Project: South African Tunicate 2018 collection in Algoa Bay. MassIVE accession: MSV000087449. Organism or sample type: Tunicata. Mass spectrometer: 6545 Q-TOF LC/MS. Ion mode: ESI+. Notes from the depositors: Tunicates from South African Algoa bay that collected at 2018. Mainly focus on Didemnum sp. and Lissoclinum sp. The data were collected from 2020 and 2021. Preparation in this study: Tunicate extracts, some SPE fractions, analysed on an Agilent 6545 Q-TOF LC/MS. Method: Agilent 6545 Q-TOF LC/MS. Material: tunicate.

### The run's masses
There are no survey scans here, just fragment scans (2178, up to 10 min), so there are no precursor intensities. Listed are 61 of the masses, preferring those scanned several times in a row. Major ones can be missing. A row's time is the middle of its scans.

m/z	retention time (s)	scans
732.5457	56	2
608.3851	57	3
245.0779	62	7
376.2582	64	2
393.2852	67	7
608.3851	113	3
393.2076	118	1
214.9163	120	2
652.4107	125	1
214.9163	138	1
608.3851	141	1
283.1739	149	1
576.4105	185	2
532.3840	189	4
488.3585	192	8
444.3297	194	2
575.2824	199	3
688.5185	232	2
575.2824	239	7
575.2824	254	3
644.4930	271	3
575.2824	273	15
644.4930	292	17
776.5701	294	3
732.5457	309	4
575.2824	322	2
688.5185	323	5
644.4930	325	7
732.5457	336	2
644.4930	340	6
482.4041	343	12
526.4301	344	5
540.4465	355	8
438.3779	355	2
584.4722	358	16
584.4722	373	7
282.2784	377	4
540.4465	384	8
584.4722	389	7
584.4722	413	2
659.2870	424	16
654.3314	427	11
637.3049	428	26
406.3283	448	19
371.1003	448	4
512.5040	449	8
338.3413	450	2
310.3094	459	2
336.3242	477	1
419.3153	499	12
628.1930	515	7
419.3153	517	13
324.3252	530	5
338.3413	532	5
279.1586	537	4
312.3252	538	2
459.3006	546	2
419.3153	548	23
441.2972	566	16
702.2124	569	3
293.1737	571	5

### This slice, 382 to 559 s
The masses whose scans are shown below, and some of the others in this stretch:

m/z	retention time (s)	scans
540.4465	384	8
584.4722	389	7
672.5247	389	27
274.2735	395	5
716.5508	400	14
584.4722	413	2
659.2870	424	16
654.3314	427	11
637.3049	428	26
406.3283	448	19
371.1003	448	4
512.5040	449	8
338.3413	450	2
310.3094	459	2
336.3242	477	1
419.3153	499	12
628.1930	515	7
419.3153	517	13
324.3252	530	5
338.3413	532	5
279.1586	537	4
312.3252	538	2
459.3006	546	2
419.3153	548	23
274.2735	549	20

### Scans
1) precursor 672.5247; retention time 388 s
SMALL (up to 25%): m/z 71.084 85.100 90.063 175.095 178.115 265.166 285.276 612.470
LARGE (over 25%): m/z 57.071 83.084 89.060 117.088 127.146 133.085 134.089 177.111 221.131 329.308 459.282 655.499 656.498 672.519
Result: Ion formula probably C34H74NO11+. Estimated probability 0.74. Class: Organooxygen compounds.
Fragment ions:
- 57.071: C4H9+
- 85.100: C6H13+
- 89.060: C4H9O2+
- 133.085: C6H13O3+
- 265.166: C15H23NO3+•
- 329.308: C23H39N+•
- 459.282: C20H43O11+
- 612.470: C31H66NO10+
- 655.499: C34H71O11+
- 672.519: precursor

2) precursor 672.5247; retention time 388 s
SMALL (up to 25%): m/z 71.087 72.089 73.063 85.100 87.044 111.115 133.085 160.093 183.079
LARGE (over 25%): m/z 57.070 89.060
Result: Ion formula probably C34H74NO11+. This scan alone may not settle the call. Estimated probability 0.72.
Fragment ions:
- 57.070: C4H9+
- 87.044: C4H7O2+
- 89.060: C4H9O2+
Structure candidates for C34H70O11 [M+NH4]+, most likely first:
- CCCCCCCCCCCCCCOCCOCCOCCOCCOCCOCCOCCOCCOCCOCCO: 24%
- CCCCCCCCCCOCCOCCOCCOCCOCCOCCOCCOCCOCCOCCOCCCC: 7%
- CCCCCCCCOCCOCCOCCOCCOCCOCCOCCOCCOCCOCCOCCCCCC: 3%
- other: 66%

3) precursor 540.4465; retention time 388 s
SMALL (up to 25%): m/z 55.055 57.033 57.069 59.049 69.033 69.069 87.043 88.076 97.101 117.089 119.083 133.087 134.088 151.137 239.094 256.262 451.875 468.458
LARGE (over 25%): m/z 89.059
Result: Ion formula probably C28H62NO8+. Estimated probability 0.60.
Fragment ions:
- 57.033: C3H5O+
- 57.069: C4H9+
- 59.049: C3H7O+
- 69.033: C4H5O+
- 69.069: C5H9+
- 87.043: C4H7O2+
- 97.101: C7H13+
Structure candidates for C28H58O8 [M+NH4]+, most likely first:
- CCCCCCCCCCCCCCOCCOCCOCCOCCOCCOCCOCCO: 38%
- other: 62%

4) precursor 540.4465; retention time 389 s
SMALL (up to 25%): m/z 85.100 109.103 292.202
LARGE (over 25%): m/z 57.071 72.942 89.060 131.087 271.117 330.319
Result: Ion formula probably C28H62NO8+.

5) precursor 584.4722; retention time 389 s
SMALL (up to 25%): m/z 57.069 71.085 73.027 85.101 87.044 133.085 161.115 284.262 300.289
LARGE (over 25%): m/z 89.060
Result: Tentatively CCCCCCCCCCCCCCOCCOCCOCCOCCOCCOCCOCCOCCO or a related isomer (C30H62O9, [M+NH4]+). Estimated probability 0.57. Class: Organooxygen compounds.
Fragment ions:
- 57.069: C4H9+
- 71.085: C5H11+
- 73.027: C3H5O2+
- 85.101: C6H13+
- 87.044: C4H7O2+
- 89.060: C4H9O2+
- 300.289: C18H38NO2+

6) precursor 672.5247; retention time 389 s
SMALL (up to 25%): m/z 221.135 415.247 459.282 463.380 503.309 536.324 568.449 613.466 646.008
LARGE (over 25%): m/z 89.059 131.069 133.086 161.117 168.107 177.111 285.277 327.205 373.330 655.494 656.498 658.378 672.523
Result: Ion formula probably C34H74NO11+.

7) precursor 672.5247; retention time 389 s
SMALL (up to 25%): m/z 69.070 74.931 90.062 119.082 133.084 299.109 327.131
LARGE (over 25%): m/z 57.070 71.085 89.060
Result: Tentatively CCCCCCCCCCCCCCOCCOCCOCCOCCOCCOCCOCCOCCOCCOCCO or a related isomer (C34H70O11, [M+NH4]+). Estimated probability 0.57. Class: Organooxygen compounds.
Fragment ions:
- 57.070: C4H9+
- 69.070: C5H9+
- 71.085: C5H11+
- 89.060: C4H9O2+

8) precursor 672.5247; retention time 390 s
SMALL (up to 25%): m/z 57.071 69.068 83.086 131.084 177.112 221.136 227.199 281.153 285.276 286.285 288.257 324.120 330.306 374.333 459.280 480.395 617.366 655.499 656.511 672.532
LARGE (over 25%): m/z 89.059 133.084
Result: Ion formula probably C34H74NO11+. Estimated probability 0.61.
Fragment ions:
- 57.071: C4H9+
- 83.086: C6H11+
- 89.059: C4H9O2+
- 227.199: C14H27O2+
- 281.153: C19H21O2+
- 459.280: C20H43O11+
- 655.499: C34H71O11+
- 672.532: precursor
Structure candidates for C34H70O11 [M+NH4]+, most likely first:
- CCCCCCCCCCCCCCOCCOCCOCCOCCOCCOCCOCCOCCOCCOCCO: 15%
- other: 85%

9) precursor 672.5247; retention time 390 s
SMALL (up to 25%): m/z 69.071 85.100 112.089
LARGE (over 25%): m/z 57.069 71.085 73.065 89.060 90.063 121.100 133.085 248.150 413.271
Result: Ion formula probably C34H74NO11+. Estimated probability 0.80.
Fragment ions:
- 69.071: C5H9+
- 71.085: C5H11+
- 73.065: C4H9O+
- 89.060: C4H9O2+
- 248.150: C11H22NO5+

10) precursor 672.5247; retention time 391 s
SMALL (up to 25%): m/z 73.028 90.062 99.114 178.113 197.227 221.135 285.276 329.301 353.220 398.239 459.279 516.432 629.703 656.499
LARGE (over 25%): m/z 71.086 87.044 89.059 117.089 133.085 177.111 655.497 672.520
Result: Ion formula probably C34H74NO11+. This scan alone may not settle the call.

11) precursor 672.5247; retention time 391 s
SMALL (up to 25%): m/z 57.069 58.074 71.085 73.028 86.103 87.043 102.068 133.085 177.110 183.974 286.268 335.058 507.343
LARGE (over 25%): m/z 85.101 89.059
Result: Tentatively CCCCCCCCCCCCCCOCCOCCOCCOCCOCCOCCOCCOCCOCCOCCO or a related isomer (C34H70O11, [M+NH4]+). Estimated probability 0.56. Class: Organooxygen compounds.
Fragment ions:
- 57.069: C4H9+
- 71.085: C5H11+
- 73.028: C3H5O2+
- 85.101: C6H13+
- 87.043: C4H7O2+
- 89.059: C4H9O2+
- 133.085: C6H13O3+

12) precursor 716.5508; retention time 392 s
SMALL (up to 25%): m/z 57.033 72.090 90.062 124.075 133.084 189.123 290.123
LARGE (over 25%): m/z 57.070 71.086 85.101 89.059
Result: Tentatively CCCCCCCCCCCCCCOCCOCCOCCOCCOCCOCCOCCOCCOCCOCCOCCO or a related isomer (C36H74O12, [M+NH4]+). Estimated probability 0.50.
Fragment ions:
- 57.033: C3H5O+
- 57.070: C4H9+
- 71.086: C5H11+
- 85.101: C6H13+
- 89.059: C4H9O2+
- 290.123: C12H20NO7+
Structure candidates for C36H74O12 [M+NH4]+, most likely first:
- CCCCCCCCCCCCCCOCCOCCOCCOCCOCCOCCOCCOCCOCCOCCOCCO: 37%
- CCCCCCCCCCCCOCCOCCOCCOCCOCCOCCOCCOCCOCCOCCOCCOCC: 5%
- other: 58%

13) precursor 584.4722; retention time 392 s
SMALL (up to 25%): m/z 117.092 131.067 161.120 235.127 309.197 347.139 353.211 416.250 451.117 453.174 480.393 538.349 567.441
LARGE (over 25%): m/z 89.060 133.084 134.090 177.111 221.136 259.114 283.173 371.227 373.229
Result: Tentatively CCCCCCCCCCCCCCOCCOCCOCCOCCOCCOCCOCCOCCO or a related isomer (C30H62O9, [M+NH4]+).

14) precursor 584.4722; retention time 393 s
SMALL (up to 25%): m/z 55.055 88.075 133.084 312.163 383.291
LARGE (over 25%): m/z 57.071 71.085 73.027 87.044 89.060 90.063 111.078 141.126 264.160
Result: Ion formula probably C30H66NO9+. Estimated probability 0.78.
Fragment ions:
- 55.055: C4H7+
- 57.071: C4H9+
- 71.085: C5H11+
- 87.044: C4H7O2+
- 89.060: C4H9O2+
- 264.160: C15H22NO3+

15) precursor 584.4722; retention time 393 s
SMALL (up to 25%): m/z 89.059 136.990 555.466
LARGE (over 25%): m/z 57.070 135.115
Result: Ion formula probably C30H66NO9+. Estimated probability 0.62.
Fragment ions:
- 57.070: C4H9+
- 89.059: C4H9O2+
Structure candidates for C30H62O9 [M+NH4]+, most likely first:
- CCCCCCCCCCCCCCOCCOCCOCCOCCOCCOCCOCCOCCO: 36%
- other: 64%

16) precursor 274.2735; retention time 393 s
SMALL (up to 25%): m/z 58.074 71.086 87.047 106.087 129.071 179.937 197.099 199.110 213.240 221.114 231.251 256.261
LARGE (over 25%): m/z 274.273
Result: Ion formula probably C16H36NO2+.

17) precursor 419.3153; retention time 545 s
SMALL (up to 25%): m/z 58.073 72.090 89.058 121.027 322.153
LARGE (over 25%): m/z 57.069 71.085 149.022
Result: Formula candidates: C26H43O4+ 0.74. If right, neutral C26H42O4, [M+H]+. Assuming C26H43O4+: fragments: 149.022 C8H5O3+, 71.085 C5H11+, 57.069 C4H9+. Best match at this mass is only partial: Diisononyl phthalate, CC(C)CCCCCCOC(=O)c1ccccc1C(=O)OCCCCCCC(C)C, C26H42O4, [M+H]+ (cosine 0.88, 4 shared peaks).

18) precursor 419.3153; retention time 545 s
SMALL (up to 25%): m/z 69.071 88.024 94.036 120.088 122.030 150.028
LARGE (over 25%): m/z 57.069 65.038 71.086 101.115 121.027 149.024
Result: Ion formula C26H43O4+; adduct and structure open. Estimated probability 0.98. Class: Benzene and substituted derivatives. This scan alone may not settle the call.
Fragment ions:
- 57.069: C4H9+
- 65.038: C5H5+
- 69.071: C5H9+
- 71.086: C5H11+
- 121.027: C7H5O2+

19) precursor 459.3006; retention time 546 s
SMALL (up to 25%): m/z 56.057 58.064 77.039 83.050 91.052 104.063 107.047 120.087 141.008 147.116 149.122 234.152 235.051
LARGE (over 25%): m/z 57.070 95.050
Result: By mass alone: 147.116 C11H15+, 95.050 C6H7O+, 83.050 C5H7O+, 57.070 C4H9+. Formula: undetermined. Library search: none.

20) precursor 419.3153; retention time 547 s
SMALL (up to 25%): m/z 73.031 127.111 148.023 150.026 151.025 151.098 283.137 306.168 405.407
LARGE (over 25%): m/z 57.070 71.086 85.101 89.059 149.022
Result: By mass alone: 89.059 C4H9O2+, 85.101 C6H13+, 71.086 C5H11+, 57.070 C4H9+. Often a marker: 89.059 (polyethylene glycol unit); isomers are possible. Formula: undetermined. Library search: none.

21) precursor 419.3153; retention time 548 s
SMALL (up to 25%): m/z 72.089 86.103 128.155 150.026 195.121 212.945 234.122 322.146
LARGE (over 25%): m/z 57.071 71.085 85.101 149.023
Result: Tentatively Diisononyl phthalate, CC(C)CCCCCCOC(=O)c1ccccc1C(=O)OCCCCCCC(C)C or a related isomer (C26H42O4, [M+H]+). Estimated probability 0.56. Class: Benzene and substituted derivatives. This scan alone may not settle the call.
Fragment ions:
- 57.071: C4H9+
- 71.085: C5H11+
- 85.101: C6H13+
- 149.023: C8H5O3+

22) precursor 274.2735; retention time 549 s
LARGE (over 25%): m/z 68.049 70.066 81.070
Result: Ion C16H36NO2+, likely [M+H]+ of C16H35NO2; structure open. This scan alone may not settle the call. Estimated probability 0.75.
Fragment ions:
- 68.049: C4H6N+
- 81.070: C6H9+
Structure candidates, most likely first:
- Lauryldiethanolamine, CCCCCCCCCCCCN(CCO)CCO as [M+H]+: 24%
- Palmitic acid, CCCCCCCCCCCCCCCC(=O)O as [M+NH4]+: 6%
- other: 70%

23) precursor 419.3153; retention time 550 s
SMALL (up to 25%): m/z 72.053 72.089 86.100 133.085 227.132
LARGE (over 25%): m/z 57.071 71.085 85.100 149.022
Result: Ion formula C26H43O4+; adduct and structure open. Estimated probability 0.97. Class: Benzene and substituted derivatives. This scan alone may not settle the call.
Fragment ions:
- 57.071: C4H9+
- 71.085: C5H11+
- 85.100: C6H13+

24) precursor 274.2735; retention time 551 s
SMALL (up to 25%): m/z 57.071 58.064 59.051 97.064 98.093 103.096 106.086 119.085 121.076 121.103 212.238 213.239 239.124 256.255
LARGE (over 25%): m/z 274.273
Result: Ion formula probably C16H36NO2+.

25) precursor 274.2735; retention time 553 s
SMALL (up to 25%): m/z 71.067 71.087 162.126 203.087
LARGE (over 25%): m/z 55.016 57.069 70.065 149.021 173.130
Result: Ion C16H36NO2+, likely [M+H]+ of C16H35NO2; structure open.

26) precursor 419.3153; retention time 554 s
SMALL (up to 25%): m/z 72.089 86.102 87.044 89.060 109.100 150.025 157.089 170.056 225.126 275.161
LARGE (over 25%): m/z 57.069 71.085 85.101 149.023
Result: Formula candidates: C26H43O4+ 0.77. If right, neutral C26H42O4, [M+H]+. Assuming C26H43O4+: assigned product ions: 149.023 C8H5O3+, 87.044 C4H7O2+, 85.101 C6H13+, 71.085 C5H11+, 57.069 C4H9+. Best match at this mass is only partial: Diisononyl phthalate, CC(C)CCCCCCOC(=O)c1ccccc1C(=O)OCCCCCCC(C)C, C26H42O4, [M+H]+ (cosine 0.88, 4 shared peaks).

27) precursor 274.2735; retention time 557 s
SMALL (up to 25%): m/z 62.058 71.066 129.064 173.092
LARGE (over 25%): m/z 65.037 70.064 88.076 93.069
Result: Ion formula C16H36NO2+; adduct and structure open.

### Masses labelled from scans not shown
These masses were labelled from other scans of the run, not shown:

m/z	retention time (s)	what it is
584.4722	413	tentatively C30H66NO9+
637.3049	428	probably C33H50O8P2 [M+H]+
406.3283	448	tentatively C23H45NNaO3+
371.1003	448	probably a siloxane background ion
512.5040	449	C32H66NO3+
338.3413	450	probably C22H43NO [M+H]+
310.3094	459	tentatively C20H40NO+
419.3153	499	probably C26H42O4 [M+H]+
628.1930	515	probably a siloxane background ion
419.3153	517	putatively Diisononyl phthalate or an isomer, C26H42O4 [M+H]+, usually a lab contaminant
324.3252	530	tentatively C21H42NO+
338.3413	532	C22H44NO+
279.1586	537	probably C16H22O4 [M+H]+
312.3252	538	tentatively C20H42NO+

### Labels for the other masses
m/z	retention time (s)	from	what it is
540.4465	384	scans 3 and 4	tentatively C28H62NO8+
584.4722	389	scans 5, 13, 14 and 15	tentatively CCCCCCCCCCCCCCOCCOCCOCCOCCOCCOCCOCCOCCO or an isomer, C30H62O9 [M+NH4]+, usually a lab contaminant
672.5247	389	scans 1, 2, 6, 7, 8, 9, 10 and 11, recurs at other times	tentatively CCCCCCCCCCCCCCOCCOCCOCCOCCOCCOCCOCCOCCOCCOCCO or an isomer, C34H70O11 [M+NH4]+, usually a lab contaminant (perhaps background, or a peak's tail)
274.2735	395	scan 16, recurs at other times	tentatively C16H36NO2+ (perhaps background, or a peak's tail)
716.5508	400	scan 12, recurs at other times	tentatively CCCCCCCCCCCCCCOCCOCCOCCOCCOCCOCCOCCOCCOCCOCCOCCO or an isomer, C36H74O12 [M+NH4]+, usually a lab contaminant (perhaps background, or a peak's tail)
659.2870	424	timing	probably [M+Na]+ of the molecule that gives 637.3049 (C33H50O8P2)
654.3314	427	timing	probably [M+NH4]+ of the molecule that gives 637.3049 (C33H50O8P2)
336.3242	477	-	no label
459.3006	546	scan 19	no label
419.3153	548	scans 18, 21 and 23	tentatively Diisononyl phthalate or an isomer, C26H42O4 [M+H]+, usually a lab contaminant
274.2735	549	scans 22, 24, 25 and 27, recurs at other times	probably C16H35NO2 [M+H]+ (perhaps background, or a peak's tail)

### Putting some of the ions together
- At 428 s, 3 masses probably come from one molecule, C33H50O8P2: 637.3049 [M+H]+, 659.2870 [M+Na]+ and 654.3314 [M+NH4]+.